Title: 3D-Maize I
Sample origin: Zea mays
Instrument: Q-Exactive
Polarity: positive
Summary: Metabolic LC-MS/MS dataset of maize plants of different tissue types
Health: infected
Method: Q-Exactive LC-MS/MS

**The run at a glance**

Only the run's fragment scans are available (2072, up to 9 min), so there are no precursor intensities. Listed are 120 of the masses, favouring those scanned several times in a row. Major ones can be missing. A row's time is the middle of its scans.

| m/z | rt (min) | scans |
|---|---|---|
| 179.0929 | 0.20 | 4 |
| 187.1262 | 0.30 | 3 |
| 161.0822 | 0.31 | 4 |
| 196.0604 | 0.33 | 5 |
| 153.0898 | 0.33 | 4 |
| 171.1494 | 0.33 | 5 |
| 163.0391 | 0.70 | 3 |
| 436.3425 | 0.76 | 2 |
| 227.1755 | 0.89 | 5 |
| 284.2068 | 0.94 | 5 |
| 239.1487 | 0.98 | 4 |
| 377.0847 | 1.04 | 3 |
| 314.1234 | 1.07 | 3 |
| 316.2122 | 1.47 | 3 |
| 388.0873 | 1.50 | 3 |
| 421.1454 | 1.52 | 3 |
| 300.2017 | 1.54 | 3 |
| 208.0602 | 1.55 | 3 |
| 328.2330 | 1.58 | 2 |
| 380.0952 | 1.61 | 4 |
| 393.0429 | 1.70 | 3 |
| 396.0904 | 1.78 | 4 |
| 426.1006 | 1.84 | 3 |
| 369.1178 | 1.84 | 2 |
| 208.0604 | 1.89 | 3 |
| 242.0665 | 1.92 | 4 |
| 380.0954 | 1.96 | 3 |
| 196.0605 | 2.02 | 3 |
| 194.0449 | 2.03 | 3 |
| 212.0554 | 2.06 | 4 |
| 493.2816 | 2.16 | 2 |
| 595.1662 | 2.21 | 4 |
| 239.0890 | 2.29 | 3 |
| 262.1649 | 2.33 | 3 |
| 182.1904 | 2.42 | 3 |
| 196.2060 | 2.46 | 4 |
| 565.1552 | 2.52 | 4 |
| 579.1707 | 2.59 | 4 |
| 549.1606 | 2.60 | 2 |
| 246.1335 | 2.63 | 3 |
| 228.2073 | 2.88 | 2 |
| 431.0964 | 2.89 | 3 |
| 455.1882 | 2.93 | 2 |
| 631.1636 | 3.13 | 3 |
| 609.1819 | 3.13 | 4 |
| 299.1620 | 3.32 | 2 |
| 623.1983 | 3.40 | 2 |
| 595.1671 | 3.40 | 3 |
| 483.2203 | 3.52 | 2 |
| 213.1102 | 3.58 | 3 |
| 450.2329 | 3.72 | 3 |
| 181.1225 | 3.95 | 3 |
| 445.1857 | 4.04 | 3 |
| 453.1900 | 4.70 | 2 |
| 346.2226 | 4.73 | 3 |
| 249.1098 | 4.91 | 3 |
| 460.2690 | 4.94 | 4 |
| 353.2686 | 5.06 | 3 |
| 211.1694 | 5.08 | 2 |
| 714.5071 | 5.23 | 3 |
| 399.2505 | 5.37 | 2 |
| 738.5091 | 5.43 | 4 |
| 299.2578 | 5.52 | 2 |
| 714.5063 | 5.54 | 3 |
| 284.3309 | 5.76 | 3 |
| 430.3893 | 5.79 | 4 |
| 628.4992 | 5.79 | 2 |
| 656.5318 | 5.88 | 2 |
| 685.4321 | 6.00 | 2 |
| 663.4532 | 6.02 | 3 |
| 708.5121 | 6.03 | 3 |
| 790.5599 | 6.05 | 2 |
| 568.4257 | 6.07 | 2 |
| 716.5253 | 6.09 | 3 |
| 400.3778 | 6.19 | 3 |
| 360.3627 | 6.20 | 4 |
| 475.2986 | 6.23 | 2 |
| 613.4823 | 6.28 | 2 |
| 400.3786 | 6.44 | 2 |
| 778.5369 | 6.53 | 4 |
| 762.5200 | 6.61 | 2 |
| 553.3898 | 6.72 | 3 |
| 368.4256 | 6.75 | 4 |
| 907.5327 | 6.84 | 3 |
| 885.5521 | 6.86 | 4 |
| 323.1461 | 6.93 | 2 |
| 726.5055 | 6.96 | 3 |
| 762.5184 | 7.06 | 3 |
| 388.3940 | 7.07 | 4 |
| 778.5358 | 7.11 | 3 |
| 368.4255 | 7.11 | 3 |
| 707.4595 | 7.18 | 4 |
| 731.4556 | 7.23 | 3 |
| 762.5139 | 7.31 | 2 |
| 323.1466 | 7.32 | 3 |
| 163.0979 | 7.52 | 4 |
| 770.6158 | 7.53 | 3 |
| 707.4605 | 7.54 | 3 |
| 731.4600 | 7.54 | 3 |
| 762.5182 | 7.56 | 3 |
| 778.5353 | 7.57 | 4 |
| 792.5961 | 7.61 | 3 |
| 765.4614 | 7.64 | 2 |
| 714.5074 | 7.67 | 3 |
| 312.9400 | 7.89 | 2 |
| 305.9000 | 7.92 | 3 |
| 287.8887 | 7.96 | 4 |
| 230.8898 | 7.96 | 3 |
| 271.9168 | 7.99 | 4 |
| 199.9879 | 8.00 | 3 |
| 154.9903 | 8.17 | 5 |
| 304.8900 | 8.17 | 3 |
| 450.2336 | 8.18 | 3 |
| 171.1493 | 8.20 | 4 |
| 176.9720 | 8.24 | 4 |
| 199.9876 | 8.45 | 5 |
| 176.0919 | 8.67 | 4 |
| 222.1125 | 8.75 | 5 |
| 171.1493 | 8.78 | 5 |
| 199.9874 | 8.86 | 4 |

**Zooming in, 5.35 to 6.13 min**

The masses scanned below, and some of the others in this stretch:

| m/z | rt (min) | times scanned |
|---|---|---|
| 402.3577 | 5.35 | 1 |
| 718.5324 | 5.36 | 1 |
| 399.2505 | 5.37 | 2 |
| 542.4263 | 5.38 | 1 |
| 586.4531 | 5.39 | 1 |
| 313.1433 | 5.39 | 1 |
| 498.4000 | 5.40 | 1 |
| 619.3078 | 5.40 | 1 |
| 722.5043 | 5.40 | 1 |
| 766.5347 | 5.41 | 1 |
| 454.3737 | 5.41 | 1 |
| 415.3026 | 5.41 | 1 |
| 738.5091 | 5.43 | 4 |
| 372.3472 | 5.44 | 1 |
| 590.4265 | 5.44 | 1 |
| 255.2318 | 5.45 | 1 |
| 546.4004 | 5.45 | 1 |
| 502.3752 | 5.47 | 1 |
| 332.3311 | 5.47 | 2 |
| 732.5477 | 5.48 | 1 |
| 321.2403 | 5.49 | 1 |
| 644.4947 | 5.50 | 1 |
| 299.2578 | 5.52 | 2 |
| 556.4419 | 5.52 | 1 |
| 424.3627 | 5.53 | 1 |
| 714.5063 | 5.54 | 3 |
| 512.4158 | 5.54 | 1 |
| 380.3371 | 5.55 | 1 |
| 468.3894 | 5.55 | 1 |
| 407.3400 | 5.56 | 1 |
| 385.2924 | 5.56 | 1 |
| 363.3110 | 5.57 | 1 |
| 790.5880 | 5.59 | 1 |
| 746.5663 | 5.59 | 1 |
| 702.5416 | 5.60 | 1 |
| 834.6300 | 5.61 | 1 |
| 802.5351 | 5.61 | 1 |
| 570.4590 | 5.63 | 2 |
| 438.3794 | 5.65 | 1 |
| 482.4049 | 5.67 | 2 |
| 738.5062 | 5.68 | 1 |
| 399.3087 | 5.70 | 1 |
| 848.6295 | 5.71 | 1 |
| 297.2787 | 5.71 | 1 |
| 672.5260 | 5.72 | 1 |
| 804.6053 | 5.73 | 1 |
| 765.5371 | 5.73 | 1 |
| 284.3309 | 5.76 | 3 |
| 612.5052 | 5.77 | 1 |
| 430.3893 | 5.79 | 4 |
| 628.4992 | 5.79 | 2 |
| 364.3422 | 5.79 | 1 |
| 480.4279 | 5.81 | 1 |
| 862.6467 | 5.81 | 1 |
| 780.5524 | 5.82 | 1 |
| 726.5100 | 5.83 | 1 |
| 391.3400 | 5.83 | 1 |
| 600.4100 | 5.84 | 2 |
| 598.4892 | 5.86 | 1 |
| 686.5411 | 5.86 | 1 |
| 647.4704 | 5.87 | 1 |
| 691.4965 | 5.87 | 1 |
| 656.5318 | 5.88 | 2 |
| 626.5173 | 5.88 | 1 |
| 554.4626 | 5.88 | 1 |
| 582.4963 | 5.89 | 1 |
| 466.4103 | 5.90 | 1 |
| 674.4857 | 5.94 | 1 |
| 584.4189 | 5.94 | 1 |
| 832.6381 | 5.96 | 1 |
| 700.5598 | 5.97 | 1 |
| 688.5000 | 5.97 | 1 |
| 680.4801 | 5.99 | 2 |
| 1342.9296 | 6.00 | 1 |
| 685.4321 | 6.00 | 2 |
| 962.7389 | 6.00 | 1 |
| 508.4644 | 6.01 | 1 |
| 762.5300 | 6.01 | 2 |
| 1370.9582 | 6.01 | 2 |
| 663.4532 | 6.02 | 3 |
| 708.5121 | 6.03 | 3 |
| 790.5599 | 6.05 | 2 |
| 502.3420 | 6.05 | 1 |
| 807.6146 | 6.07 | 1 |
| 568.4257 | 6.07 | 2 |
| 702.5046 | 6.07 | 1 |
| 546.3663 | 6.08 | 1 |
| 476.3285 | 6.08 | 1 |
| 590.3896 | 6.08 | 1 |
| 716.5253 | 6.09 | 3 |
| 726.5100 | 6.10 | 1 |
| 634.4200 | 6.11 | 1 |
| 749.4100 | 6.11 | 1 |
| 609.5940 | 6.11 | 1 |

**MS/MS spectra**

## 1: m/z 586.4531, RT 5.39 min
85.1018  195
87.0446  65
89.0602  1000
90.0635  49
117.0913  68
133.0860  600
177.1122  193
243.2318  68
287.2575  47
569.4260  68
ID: Tentatively CCCCCCCCCCCOCCOCCOCCOCCOCCOCCOCCOCCOCCO or a related isomer (C29H60O10, [M+NH4]+). Class: Organooxygen compounds.
Annotated peaks: 85.1018 C6H13+; 87.0446 C4H7O2+; 89.0602 C4H9O2+; 117.0913 C6H13O2+; 133.0860 C6H13O3+; 177.1122 C8H17O4+; 243.2318 C15H31O2+; 287.2575 C17H35O3+; 569.4260 C29H61O10+ (NH3 lost)

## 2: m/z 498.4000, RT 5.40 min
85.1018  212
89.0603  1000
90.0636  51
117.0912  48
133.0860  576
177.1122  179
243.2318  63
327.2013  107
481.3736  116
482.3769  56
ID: Tentatively CCCCCCCCCCCOCCOCCOCCOCCOCCOCCOCCO or a related isomer (C25H52O8, [M+NH4]+). Class: Organooxygen compounds.
Annotated peaks: 85.1018 C6H13+; 89.0603 C4H9O2+; 117.0912 C6H13O2+; 133.0860 C6H13O3+; 177.1122 C8H17O4+; 243.2318 C15H31O2+; 327.2013 C14H31O8+; 481.3736 C25H53O8+ (NH3 lost)

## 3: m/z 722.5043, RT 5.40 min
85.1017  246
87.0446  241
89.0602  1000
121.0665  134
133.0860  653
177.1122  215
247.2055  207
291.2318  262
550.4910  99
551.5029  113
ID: Tentatively CCCCCCCCCc1ccc(OCCOCCOCCOCCOCCOCCOCCOCCOCCOCCOCCO)cc1 or a related isomer (C37H68O12, [M+NH4]+). Class: Phenol ethers.
Possible structures for C37H68O12 [M+NH4]+ (probability): CCCCCCCCCc1ccc(OCCOCCOCCOCCOCCOCCOCCOCCOCCOCCOCCO)cc1, p=37%; CCCCCCC(C)(C)c1ccc(OCCOCCOCCOCCOCCOCCOCCOCCOCCOCCOCCO)cc1, p=11%; CCC(C)CCC(CC)c1ccc(OCCOCCOCCOCCOCCOCCOCCOCCOCCOCCOCCO)cc1, p=6%; other, p=46%
Annotated peaks: 85.1017 C6H13+; 87.0446 C4H7O2+; 89.0602 C4H9O2+; 133.0860 C6H13O3+; 177.1122 C8H17O4+; 247.2055 C17H27O+; 291.2318 C19H31O2+; 551.5029 C35H67O4+

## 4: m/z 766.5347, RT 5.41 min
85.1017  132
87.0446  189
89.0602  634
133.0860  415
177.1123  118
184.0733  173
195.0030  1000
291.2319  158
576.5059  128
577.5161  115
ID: Best ion formula, uncertain: C39H76NO13+. A better scan would help confirm this.
Annotated peaks: 85.1017 C6H13+; 87.0446 C4H7O2+; 89.0602 C4H9O2+; 133.0860 C6H13O3+; 177.1123 C8H17O4+; 291.2319 C19H31O2+

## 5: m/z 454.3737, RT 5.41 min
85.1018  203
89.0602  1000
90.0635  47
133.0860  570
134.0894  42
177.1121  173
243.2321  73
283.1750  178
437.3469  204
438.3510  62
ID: Tentatively CCCCCCCCCCCOCCOCCOCCOCCOCCOCCO or a related isomer (C23H48O7, [M+NH4]+). Class: Organooxygen compounds.
Annotated peaks: 85.1018 C6H13+; 89.0602 C4H9O2+; 133.0860 C6H13O3+; 177.1121 C8H17O4+; 243.2321 C15H31O2+; 283.1750 C12H27O7+; 437.3469 C23H49O7+ (NH3 lost)

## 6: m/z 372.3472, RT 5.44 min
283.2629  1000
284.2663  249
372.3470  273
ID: [M]+ of C22H46NO3; probably 2-hexadecanoyloxyethyl-(2-hydroxyethyl)-dimethylazanium, CCCCCCCCCCCCCCCC(=O)OCC[N+](C)(C)CCO or a near isomer.
Annotated peaks: 283.2629 C18H35O2+ (C4H11NO lost); 372.3470 precursor

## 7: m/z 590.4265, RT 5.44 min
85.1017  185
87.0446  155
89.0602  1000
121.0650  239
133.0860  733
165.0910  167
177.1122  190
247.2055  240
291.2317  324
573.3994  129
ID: Tentatively CCCCCCCCCc1ccc(OCCOCCOCCOCCOCCOCCOCCOCCO)cc1 or a related isomer (C31H56O9, [M+NH4]+). Class: Phenol ethers.
Possible structures for C31H56O9 [M+NH4]+ (probability): CCCCCCCCCc1ccc(OCCOCCOCCOCCOCCOCCOCCOCCO)cc1, p=30%; CCCCCCC(C)(C)c1ccc(OCCOCCOCCOCCOCCOCCOCCOCCO)cc1, p=20%; other, p=50%
Annotated peaks: 85.1017 C6H13+; 87.0446 C4H7O2+; 121.0650 C8H9O+; 165.0910 C10H13O2+; 247.2055 C17H27O+; 291.2317 C19H31O2+; 573.3994 C31H57O9+ (NH3 lost)

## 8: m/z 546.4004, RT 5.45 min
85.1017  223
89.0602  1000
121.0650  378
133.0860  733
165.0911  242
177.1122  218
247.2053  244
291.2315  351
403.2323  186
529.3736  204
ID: Tentatively CCCCCCCCCc1ccc(OCCOCCOCCOCCOCCOCCOCCO)cc1 or a related isomer (C29H52O8, [M+NH4]+). Class: Benzene and substituted derivatives.
Possible structures for C29H52O8 [M+NH4]+ (probability): CCCCCCCCCc1ccc(OCCOCCOCCOCCOCCOCCOCCO)cc1, p=22%; CCCCCCC(C)(C)c1ccc(OCCOCCOCCOCCOCCOCCOCCO)cc1, p=18%; other, p=60%
Annotated peaks: 85.1017 C6H13+; 121.0650 C8H9O+; 165.0911 C10H13O2+; 247.2053 C17H27O+; 291.2315 C19H31O2+; 403.2323 C20H35O8+; 529.3736 C29H53O8+ (NH3 lost)

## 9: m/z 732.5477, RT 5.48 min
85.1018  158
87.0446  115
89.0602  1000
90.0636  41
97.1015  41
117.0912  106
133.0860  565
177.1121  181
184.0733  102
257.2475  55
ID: Tentatively CCCCCCCCCCCCOCCOCCOCCOCCOCCOCCOCCOCCOCCOCCOCCOCCO or a related isomer (C36H74O13, [M+NH4]+). Class: Organooxygen compounds.
Annotated peaks: 85.1018 C6H13+; 87.0446 C4H7O2+; 89.0602 C4H9O2+; 97.1015 C7H13+; 117.0912 C6H13O2+; 133.0860 C6H13O3+; 177.1121 C8H17O4+; 257.2475 C16H33O2+

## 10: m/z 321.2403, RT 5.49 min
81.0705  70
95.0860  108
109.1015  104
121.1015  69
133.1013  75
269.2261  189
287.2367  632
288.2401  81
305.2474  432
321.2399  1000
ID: Best ion formula, uncertain: C18H34NaO3+.

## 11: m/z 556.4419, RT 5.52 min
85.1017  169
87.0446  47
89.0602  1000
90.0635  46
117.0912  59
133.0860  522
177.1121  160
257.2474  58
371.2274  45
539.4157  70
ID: Tentatively Octaethylene glycol monododecyl ether, CCCCCCCCCCCCOCCOCCOCCOCCOCCOCCOCCOCCO or a related isomer (C28H58O9, [M+NH4]+). Class: Organooxygen compounds.
Annotated peaks: 85.1017 C6H13+; 87.0446 C4H7O2+; 89.0602 C4H9O2+; 117.0912 C6H13O2+; 133.0860 C6H13O3+; 177.1121 C8H17O4+; 257.2474 C16H33O2+; 371.2274 C16H35O9+; 539.4157 C28H59O9+ (NH3 lost)

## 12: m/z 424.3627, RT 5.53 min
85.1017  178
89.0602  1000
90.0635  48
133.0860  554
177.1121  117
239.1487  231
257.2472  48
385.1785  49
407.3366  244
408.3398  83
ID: [M+NH4]+ of C22H46O6; probably Laureth-5, CCCCCCCCCCCCOCCOCCOCCOCCOCCO or a near isomer. Class: Organooxygen compounds.
Annotated peaks: 85.1017 C6H13+; 239.1487 C10H23O6+; 407.3366 C22H47O6+ (NH3 lost)

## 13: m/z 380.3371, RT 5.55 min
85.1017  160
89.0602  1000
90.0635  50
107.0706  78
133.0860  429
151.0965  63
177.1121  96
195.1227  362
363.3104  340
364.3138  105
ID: [M+NH4]+ of C20H42O5; probably 3,6,9,12-Tetraoxatetracosan-1-ol, CCCCCCCCCCCCOCCOCCOCCOCCO or a near isomer. Class: Organooxygen compounds.
Annotated peaks: 85.1017 C6H13+; 107.0706 C4H11O3+; 151.0965 C6H15O4+; 195.1227 C8H19O5+; 363.3104 C20H43O5+ (NH3 lost)

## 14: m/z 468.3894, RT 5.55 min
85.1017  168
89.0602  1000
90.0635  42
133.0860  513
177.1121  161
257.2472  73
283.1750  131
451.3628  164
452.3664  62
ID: C24H54NO7+; most likely C24H50O7 as [M+NH4]+. No structure assigned. Class: Organooxygen compounds.
Possible structures for C24H50O7 [M+NH4]+ (probability): Hexaethylene glycol monododecyl ether, CCCCCCCCCCCCOCCOCCOCCOCCOCCOCCO, p=38%; CCCCCCCCCCC(C)OCCOCCOCCOCCOCCOCCO (in silico), p=5%; other, p=57%
Annotated peaks: 85.1017 C6H13+; 257.2472 C16H33O2+; 283.1750 C12H27O7+; 451.3628 C24H51O7+ (NH3 lost)

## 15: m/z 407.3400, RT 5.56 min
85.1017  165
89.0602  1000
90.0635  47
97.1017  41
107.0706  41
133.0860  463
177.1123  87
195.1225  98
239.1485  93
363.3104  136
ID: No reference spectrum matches. Formula: undetermined. Small ions: 133.0860 C6H13O3+, 89.0602 C4H9O2+, 85.1017 C6H13+. Commonly read as 133.0860 (polyethylene glycol unit), 89.0602 (polyethylene glycol unit), though other structures fit.

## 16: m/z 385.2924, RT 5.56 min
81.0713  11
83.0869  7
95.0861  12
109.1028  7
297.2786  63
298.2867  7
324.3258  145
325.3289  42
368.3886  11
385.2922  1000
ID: Appears at about the same time as scan 13, and the two masses fit one molecule, C20H42O5, as [M+NH4]+ there and [M+Na]+ here. That would make the ion C20H42NaO5+.

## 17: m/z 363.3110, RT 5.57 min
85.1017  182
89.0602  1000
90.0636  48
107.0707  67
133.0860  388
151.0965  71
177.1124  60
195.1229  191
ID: Comes out with scan 13, and the two masses fit one molecule, C20H42O5, as [M+NH4]+ there and [M+H]+ here. Tentatively 3,6,9,12-Tetraoxatetracosan-1-ol, CCCCCCCCCCCCOCCOCCOCCOCCO or a related isomer (C20H42O5, [M+H]+). Class: Organooxygen compounds.
Possible structures for C20H42O5 [M+H]+ (probability): 3,6,9,12-Tetraoxatetracosan-1-ol, CCCCCCCCCCCCOCCOCCOCCOCCO, p=30%; 2-[2-[2-[2-(3-methylundecoxy)ethoxy]ethoxy]ethoxy]ethanol, CCCCCCCCC(C)CCOCCOCCOCCOCCO, p=3%; other, p=67%
Annotated peaks: 85.1017 C6H13+; 107.0707 C4H11O3+; 151.0965 C6H15O4+; 195.1229 C8H19O5+

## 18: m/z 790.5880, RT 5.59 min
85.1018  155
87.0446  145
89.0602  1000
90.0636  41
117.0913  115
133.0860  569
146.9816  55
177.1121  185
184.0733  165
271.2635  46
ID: C39H84NO14+; most likely C39H80O14 as [M+NH4]+. No structure assigned. Class: Organooxygen compounds.
Possible structures for C39H80O14 [M+NH4]+ (probability): CCCCCCCCCCCCCOCCOCCOCCOCCOCCOCCOCCOCCOCCOCCOCCOCCOCCO, p=37%; CC(C)CCCCCCCCCCOCCOCCOCCOCCOCCOCCOCCOCCOCCOCCOCCOCCOCCO, p=6%; other, p=57%
Annotated peaks: 85.1018 C6H13+; 87.0446 C4H7O2+; 89.0602 C4H9O2+; 117.0913 C6H13O2+; 133.0860 C6H13O3+; 177.1121 C8H17O4+; 271.2635 C17H35O2+

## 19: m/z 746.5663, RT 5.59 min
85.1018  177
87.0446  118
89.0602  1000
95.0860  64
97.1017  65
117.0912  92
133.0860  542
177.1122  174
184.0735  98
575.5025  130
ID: Tentatively CCCCCCCCCCCCCOCCOCCOCCOCCOCCOCCOCCOCCOCCOCCOCCOCCO or a related isomer (C37H76O13, [M+NH4]+).
Possible structures for C37H76O13 [M+NH4]+ (probability): CCCCCCCCCCCCCOCCOCCOCCOCCOCCOCCOCCOCCOCCOCCOCCOCCO, p=37%; CC(C)CCCCCCCCCCOCCOCCOCCOCCOCCOCCOCCOCCOCCOCCOCCOCCO, p=4%; other, p=59%
Annotated peaks: 85.1018 C6H13+; 87.0446 C4H7O2+; 89.0602 C4H9O2+; 95.0860 C7H11+; 97.1017 C7H13+; 117.0912 C6H13O2+; 133.0860 C6H13O3+; 177.1122 C8H17O4+

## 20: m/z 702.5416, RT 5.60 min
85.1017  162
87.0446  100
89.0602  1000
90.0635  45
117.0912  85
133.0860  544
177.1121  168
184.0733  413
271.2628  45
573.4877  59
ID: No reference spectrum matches. Formula: undetermined. Small ions: 133.0860 C6H13O3+, 117.0912 C6H13O2+, 89.0602 C4H9O2+, 87.0446 C4H7O2+, 85.1017 C6H13+. Commonly read as 133.0860 (polyethylene glycol unit), 89.0602 (polyethylene glycol unit), though other structures fit.

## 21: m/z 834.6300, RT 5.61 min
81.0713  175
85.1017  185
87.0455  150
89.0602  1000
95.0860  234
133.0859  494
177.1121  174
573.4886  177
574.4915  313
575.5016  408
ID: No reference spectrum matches. Formula: undetermined. Small ions: 133.0859 C6H13O3+, 95.0860 C7H11+, 89.0602 C4H9O2+, 85.1017 C6H13+. Commonly read as 133.0859 (polyethylene glycol unit), 89.0602 (polyethylene glycol unit), though other structures fit.

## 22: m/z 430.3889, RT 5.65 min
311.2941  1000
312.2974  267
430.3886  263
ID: Tentatively bis(2-hydroxyethyl)-methyl-(2-octadecanoyloxyethyl)azanium, CCCCCCCCCCCCCCCCCC(=O)OCC[N+](C)(CCO)CCO or a related isomer (C25H52NO4, [M]+).
Annotated peaks: 311.2941 C20H39O2+; 430.3886 precursor

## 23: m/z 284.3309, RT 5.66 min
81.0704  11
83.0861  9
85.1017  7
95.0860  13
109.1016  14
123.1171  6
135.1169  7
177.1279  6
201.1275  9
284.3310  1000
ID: Ion formula C19H42N+; adduct and structure open.

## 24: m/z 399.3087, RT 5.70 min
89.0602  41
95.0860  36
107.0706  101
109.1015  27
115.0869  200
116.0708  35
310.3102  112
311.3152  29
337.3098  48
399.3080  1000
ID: Ion formula C21H44NaO5+; adduct and structure open. Another ion of the same compound would help confirm this.

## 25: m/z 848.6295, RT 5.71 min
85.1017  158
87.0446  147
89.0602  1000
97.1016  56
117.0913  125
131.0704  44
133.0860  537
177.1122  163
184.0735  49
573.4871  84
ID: C42H90NO15+; most likely C42H86O15 as [M+NH4]+. No structure assigned. Class: Organooxygen compounds.
Possible structures for C42H86O15 [M+NH4]+ (probability): CCCCCCCCCCCCCCOCCOCCOCCOCCOCCOCCOCCOCCOCCOCCOCCOCCOCCOCCO, p=47%; other, p=53%
Annotated peaks: 85.1017 C6H13+; 87.0446 C4H7O2+; 89.0602 C4H9O2+; 97.1016 C7H13+; 117.0913 C6H13O2+; 131.0704 C6H11O3+; 133.0860 C6H13O3+; 177.1122 C8H17O4+

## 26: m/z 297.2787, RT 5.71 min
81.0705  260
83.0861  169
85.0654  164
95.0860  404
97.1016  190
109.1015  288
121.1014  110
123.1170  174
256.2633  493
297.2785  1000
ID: C19H37O2+; most likely C19H36O2 as [M+H]+. No structure assigned.
Annotated peaks: 81.0705 C6H9+; 83.0861 C6H11+; 85.0654 C5H9O+; 95.0860 C7H11+; 97.1016 C7H13+; 109.1015 C8H13+; 121.1014 C9H13+; 123.1170 C9H15+; 297.2785 precursor

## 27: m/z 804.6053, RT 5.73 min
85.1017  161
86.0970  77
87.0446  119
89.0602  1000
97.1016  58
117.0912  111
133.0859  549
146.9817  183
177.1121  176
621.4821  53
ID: C40H86NO14+; most likely C40H82O14 as [M+NH4]+. No structure assigned. Class: Organooxygen compounds. A better scan would help confirm this.
Possible structures for C40H82O14 [M+NH4]+ (probability): CCCCCCCCCCCCCCOCCOCCOCCOCCOCCOCCOCCOCCOCCOCCOCCOCCOCCO, p=40%; other, p=60%
Annotated peaks: 85.1017 C6H13+; 87.0446 C4H7O2+; 89.0602 C4H9O2+; 97.1016 C7H13+; 117.0912 C6H13O2+; 133.0859 C6H13O3+; 177.1121 C8H17O4+

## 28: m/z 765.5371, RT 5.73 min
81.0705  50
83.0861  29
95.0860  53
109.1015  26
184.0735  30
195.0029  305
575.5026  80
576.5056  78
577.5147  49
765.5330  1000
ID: Best ion formula, uncertain: C38H78NaO13+. Another ion of the same compound would help confirm this.

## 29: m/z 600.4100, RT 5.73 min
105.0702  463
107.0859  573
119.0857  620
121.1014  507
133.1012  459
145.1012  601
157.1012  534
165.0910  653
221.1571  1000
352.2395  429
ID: Best ion formula, uncertain: C40H55O4+. The selected precursor is its M+1 isotope peak.

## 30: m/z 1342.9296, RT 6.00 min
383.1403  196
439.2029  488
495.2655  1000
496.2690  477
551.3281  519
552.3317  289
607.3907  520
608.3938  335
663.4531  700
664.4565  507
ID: Best ion formula, uncertain: C84H130NO8P2+. Another ion of the same compound would help confirm this. Much of the strong signal is not assigned to this ion.

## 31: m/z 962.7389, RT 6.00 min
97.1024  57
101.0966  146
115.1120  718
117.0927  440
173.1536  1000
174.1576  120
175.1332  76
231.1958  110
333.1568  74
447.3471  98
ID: Best ion formula, uncertain: C49H104NO16+.
Possible structures for C49H100O16 [M+NH4]+ (probability): CCCCOCC(C)OCC(C)OCC(C)OCC(C)OCC(C)OCC(C)OCC(C)OCC(C)OCC(C)OCC(C)OCC(C)OCC(C)OCC(C)OCC(C)OCC(C)O (in silico), p=13%; other, p=87%
Annotated peaks: 101.0966 C6H13O+; 115.1120 C7H15O+; 173.1536 C10H21O2+; 175.1332 C9H19O3+; 231.1958 C13H27O3+; 447.3471 C28H47O4+

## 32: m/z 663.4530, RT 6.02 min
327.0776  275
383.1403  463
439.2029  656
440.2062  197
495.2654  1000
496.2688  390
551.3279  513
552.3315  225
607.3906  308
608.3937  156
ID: Putatively Tris(2,4-di-tert-butylphenyl)phosphate (C42H63O4P, [M+H]+): CC(C)(C)c1ccc(OP(=O)(Oc2ccc(C(C)(C)C)cc2C(C)(C)C)Oc2ccc(C(C)(C)C)cc2C(C)(C)C)c(C(C)(C)C)c1. Belongs to Organic acids and derivatives > Organic phosphoric acids and derivatives.
Annotated peaks: 327.0776 C18H16O4P+; 383.1403 C22H24O4P+; 439.2029 C26H32O4P+; 495.2654 C30H40O4P+; 551.3279 C34H48O4P+; 607.3906 C38H56O4P+ (C4H8 lost)

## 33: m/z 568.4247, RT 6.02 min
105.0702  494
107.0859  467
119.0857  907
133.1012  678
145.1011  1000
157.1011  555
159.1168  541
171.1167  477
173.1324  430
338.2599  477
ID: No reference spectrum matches. Formula: undetermined. Small ions: 173.1324 C13H17+, 171.1167 C13H15+, 159.1168 C12H15+, 157.1011 C12H13+, 145.1011 C11H13+, 133.1012 C10H13+, 119.0857 C9H11+, 107.0859 C8H11+, 105.0702 C8H9+.

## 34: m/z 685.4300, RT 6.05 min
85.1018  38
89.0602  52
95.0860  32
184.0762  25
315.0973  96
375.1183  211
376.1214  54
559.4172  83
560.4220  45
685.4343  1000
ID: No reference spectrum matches. Formula: undetermined. Small ions: 95.0860 C7H11+, 89.0602 C4H9O2+, 85.1018 C6H13+. Commonly read as 89.0602 (polyethylene glycol unit), though other structures fit.

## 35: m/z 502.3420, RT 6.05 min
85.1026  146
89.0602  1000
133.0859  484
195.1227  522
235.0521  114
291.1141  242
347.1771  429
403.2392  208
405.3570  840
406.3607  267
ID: Tentatively CCCCCCCCCCCCCCCOCCOCCOCCOCCOS(=O)(=O)O or a related isomer (C23H48O8S, [M+NH4]+). Class: Organic sulfuric acids and derivatives. A better scan would help confirm this.
Annotated peaks: 89.0602 C4H9O2+; 133.0859 C6H13O3+; 195.1227 C8H19O5+; 405.3570 C23H49O5+ (H3NO3S lost)

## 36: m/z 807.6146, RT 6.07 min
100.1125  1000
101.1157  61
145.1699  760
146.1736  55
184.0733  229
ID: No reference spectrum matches. Formula: undetermined. Small ions: 145.1699 C8H21N2+, 100.1125 C6H14N+.

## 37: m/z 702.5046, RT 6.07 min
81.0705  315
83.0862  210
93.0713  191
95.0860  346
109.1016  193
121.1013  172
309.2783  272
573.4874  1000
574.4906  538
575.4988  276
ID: Best ion formula, uncertain: C38H73NO8P+.
Possible structures for C38H69O8P [M+NH4]+ (probability): CCC=CCC=CCC=CCCCCCCCC(=O)OC(COC(=O)CCCCCCCCCCCCCCC)COP(=O)(O)OC, p=13%; other, p=87%
Annotated peaks: 81.0705 C6H9+; 83.0862 C6H11+; 95.0860 C7H11+; 109.1016 C8H13+; 121.1013 C9H13+; 309.2783 C20H37O2+; 573.4874 C37H65O4+

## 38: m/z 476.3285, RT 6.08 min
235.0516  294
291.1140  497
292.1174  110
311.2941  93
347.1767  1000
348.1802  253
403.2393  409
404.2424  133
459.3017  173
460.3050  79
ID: Tentatively bis(2,4-ditert-butylphenyl) hydrogen phosphite, CC(C)(C)c1ccc(OP(O)Oc2ccc(C(C)(C)C)cc2C(C)(C)C)c(C(C)(C)C)c1 (C28H43O3P, [M+NH4]+). Class: Benzene and substituted derivatives.
Possible structures for C28H43O3P [M+NH4]+ (probability): bis(2,4-ditert-butylphenyl) hydrogen phosphite, CC(C)(C)c1ccc(OP(O)Oc2ccc(C(C)(C)C)cc2C(C)(C)C)c(C(C)(C)C)c1, p=58%; other, p=42%
Annotated peaks: 235.0516 C12H12O3P+; 291.1140 C16H20O3P+; 347.1767 C20H28O3P+; 403.2393 C24H36O3P+ (C4H11N lost); 459.3017 C28H44O3P+ (NH3 lost)

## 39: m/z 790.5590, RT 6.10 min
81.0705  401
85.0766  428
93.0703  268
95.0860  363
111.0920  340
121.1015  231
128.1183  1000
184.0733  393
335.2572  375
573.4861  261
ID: Best ion formula, uncertain: C42H81NO10P+. A better scan would help confirm this.

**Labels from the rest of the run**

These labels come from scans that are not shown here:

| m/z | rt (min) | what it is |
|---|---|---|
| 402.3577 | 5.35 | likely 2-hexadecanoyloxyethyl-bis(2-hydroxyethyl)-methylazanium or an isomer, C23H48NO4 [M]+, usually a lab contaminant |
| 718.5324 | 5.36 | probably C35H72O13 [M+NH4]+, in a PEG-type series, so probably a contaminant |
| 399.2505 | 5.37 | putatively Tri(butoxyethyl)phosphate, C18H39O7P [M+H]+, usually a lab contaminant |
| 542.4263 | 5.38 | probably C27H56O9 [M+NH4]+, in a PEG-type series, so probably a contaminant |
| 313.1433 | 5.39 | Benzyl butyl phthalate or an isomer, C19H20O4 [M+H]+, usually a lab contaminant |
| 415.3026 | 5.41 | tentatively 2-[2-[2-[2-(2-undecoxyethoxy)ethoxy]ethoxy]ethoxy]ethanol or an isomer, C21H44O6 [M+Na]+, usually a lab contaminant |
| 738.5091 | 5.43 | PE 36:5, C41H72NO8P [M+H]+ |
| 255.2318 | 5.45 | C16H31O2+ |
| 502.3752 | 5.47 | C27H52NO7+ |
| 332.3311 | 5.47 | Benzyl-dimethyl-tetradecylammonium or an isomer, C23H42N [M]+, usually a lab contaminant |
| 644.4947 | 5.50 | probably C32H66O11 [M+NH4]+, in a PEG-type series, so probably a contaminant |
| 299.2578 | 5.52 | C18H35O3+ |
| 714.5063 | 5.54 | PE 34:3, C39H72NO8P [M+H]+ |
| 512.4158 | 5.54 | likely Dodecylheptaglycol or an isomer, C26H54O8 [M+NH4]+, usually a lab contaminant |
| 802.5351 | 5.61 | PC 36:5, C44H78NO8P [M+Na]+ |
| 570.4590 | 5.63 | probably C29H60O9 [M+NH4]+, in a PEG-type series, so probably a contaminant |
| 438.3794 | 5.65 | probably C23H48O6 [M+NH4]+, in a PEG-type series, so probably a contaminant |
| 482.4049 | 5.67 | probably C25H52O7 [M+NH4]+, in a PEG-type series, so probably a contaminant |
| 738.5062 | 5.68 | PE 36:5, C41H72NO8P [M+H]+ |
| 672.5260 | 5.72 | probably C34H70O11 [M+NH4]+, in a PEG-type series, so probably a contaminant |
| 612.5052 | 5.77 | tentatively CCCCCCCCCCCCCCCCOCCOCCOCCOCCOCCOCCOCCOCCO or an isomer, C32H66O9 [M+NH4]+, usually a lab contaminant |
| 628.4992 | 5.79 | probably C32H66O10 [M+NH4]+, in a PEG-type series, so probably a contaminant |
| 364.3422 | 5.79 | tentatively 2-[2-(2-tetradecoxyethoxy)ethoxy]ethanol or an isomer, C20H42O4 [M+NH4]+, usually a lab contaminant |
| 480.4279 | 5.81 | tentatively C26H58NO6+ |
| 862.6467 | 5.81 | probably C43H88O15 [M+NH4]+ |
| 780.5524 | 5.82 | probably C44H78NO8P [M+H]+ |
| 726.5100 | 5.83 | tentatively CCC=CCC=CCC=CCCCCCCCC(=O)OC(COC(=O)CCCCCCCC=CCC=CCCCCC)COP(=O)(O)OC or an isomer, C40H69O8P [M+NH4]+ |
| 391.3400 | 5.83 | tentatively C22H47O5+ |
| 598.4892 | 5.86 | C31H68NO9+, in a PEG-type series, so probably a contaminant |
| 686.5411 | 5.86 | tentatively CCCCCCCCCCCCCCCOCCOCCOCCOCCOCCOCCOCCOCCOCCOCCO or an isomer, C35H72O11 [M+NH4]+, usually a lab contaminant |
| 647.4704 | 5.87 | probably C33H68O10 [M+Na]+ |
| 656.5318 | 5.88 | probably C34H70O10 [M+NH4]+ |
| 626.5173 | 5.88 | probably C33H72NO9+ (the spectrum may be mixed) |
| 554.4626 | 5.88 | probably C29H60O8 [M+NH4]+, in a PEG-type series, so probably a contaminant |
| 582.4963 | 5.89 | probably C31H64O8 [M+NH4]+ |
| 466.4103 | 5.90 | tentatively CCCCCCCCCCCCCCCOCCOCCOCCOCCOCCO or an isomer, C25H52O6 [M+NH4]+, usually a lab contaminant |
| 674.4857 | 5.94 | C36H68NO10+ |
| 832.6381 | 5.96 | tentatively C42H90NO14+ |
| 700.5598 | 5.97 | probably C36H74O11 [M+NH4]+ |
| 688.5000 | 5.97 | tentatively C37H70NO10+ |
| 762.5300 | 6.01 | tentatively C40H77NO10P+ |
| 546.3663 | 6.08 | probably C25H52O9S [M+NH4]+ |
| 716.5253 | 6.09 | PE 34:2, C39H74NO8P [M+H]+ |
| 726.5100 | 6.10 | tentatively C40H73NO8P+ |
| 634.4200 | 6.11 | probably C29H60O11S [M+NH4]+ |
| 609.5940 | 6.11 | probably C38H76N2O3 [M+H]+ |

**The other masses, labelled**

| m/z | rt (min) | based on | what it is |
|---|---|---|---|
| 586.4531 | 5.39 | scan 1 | tentatively CCCCCCCCCCCOCCOCCOCCOCCOCCOCCOCCOCCOCCO or an isomer, C29H60O10 [M+NH4]+, usually a lab contaminant |
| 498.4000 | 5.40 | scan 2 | tentatively CCCCCCCCCCCOCCOCCOCCOCCOCCOCCOCCO or an isomer, C25H52O8 [M+NH4]+, usually a lab contaminant |
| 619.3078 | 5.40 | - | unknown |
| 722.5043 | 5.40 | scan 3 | tentatively CCCCCCCCCc1ccc(OCCOCCOCCOCCOCCOCCOCCOCCOCCOCCOCCO)cc1 or an isomer, C37H68O12 [M+NH4]+, usually a lab contaminant |
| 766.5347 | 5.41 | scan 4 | tentatively C39H76NO13+ |
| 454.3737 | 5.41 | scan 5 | tentatively CCCCCCCCCCCOCCOCCOCCOCCOCCOCCO or an isomer, C23H48O7 [M+NH4]+, usually a lab contaminant |
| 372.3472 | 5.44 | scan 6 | likely 2-hexadecanoyloxyethyl-(2-hydroxyethyl)-dimethylazanium or an isomer, C22H46NO3 [M]+ |
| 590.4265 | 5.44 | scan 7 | tentatively CCCCCCCCCc1ccc(OCCOCCOCCOCCOCCOCCOCCOCCO)cc1 or an isomer, C31H56O9 [M+NH4]+, usually a lab contaminant |
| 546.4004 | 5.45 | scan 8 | tentatively CCCCCCCCCc1ccc(OCCOCCOCCOCCOCCOCCOCCO)cc1 or an isomer, C29H52O8 [M+NH4]+, usually a lab contaminant |
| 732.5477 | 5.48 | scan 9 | tentatively CCCCCCCCCCCCOCCOCCOCCOCCOCCOCCOCCOCCOCCOCCOCCOCCO or an isomer, C36H74O13 [M+NH4]+, usually a lab contaminant |
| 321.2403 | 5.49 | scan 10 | tentatively C18H34NaO3+ |
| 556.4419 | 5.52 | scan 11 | tentatively Octaethylene glycol monododecyl ether or an isomer, C28H58O9 [M+NH4]+, usually a lab contaminant |
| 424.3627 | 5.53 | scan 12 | likely Laureth-5 or an isomer, C22H46O6 [M+NH4]+, usually a lab contaminant |
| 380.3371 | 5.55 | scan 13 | likely 3,6,9,12-Tetraoxatetracosan-1-ol or an isomer, C20H42O5 [M+NH4]+, usually a lab contaminant |
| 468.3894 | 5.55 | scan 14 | probably C24H50O7 [M+NH4]+, in a PEG-type series, so probably a contaminant |
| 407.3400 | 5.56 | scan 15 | unknown |
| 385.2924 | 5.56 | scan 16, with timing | probably [M+Na]+ of the molecule that gives 380.3371 (likely 3,6,9,12-Tetraoxatetracosan-1-ol or an isomer), usually a lab contaminant |
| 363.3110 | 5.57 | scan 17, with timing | probably [M+H]+ of the molecule that gives 380.3371 (likely 3,6,9,12-Tetraoxatetracosan-1-ol or an isomer), usually a lab contaminant |
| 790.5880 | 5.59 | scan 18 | probably C39H80O14 [M+NH4]+ |
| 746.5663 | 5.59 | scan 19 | tentatively CCCCCCCCCCCCCOCCOCCOCCOCCOCCOCCOCCOCCOCCOCCOCCOCCO or an isomer, C37H76O13 [M+NH4]+, usually a lab contaminant |
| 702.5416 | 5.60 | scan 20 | unknown |
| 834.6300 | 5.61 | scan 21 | unknown |
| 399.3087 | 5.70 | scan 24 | probably C21H44NaO5+ |
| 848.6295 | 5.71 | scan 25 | probably C42H86O15 [M+NH4]+ |
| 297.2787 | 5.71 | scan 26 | probably C19H36O2 [M+H]+ |
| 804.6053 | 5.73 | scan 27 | probably C40H82O14 [M+NH4]+ |
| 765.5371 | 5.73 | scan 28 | tentatively C38H78NaO13+ |
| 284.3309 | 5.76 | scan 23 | probably C19H42N+ |
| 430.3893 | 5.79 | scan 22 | tentatively bis(2-hydroxyethyl)-methyl-(2-octadecanoyloxyethyl)azanium or an isomer, C25H52NO4 [M]+, usually a lab contaminant |
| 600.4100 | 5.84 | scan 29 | perhaps an isotope peak of C40H55O4+ |
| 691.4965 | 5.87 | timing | probably [M+Na]+ of the molecule that gives 686.5411 (C35H72O11), usually a lab contaminant |
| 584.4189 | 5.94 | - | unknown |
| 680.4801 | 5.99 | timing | probably [M+NH4]+ of the molecule that gives 663.4532 (putatively Tris(2,4-di-tert-butylphenyl)phosphate), usually a lab contaminant |
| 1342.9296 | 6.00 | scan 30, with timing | probably [2M+NH4]+ of the molecule that gives 663.4532 (putatively Tris(2,4-di-tert-butylphenyl)phosphate), usually a lab contaminant |
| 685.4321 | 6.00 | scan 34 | unknown |
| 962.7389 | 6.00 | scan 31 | tentatively C49H104NO16+ |
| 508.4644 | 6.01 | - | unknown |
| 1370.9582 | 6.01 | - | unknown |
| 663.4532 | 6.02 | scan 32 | putatively Tris(2,4-di-tert-butylphenyl)phosphate, C42H63O4P [M+H]+, usually a lab contaminant |
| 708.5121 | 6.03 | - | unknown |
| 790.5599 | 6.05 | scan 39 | tentatively C42H81NO10P+ |
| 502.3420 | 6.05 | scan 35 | tentatively CCCCCCCCCCCCCCCOCCOCCOCCOCCOS(=O)(=O)O or an isomer, C23H48O8S [M+NH4]+, usually a lab contaminant |
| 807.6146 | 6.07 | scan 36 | unknown |
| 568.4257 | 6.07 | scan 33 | unknown |
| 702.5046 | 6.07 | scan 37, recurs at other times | tentatively C38H73NO8P+ (perhaps background, or a peak's tail) |
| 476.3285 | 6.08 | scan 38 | tentatively bis(2,4-ditert-butylphenyl) hydrogen phosphite, C28H43O3P [M+NH4]+, usually a lab contaminant |
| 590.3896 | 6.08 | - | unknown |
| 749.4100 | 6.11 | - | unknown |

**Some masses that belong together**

- At 5.55 min, 3 masses probably come from one molecule, likely 3,6,9,12-Tetraoxatetracosan-1-ol or an isomer (C20H42O5), usually a lab contaminant: 380.3371 [M+NH4]+, 363.3110 [M+H]+ and 385.2924 [M+Na]+.
- At 5.86 min, 2 masses probably come from one molecule, tentatively CCCCCCCCCCCCCCCOCCOCCOCCOCCOCCOCCOCCOCCOCCOCCO or an isomer (C35H72O11), usually a lab contaminant: 686.5411 [M+NH4]+ and 691.4965 [M+Na]+.
- At 6.02 min, 3 masses probably come from one molecule, putatively Tris(2,4-di-tert-butylphenyl)phosphate (C42H63O4P), usually a lab contaminant: 663.4532 [M+H]+, 680.4801 [M+NH4]+ and 1342.9296 [2M+NH4]+.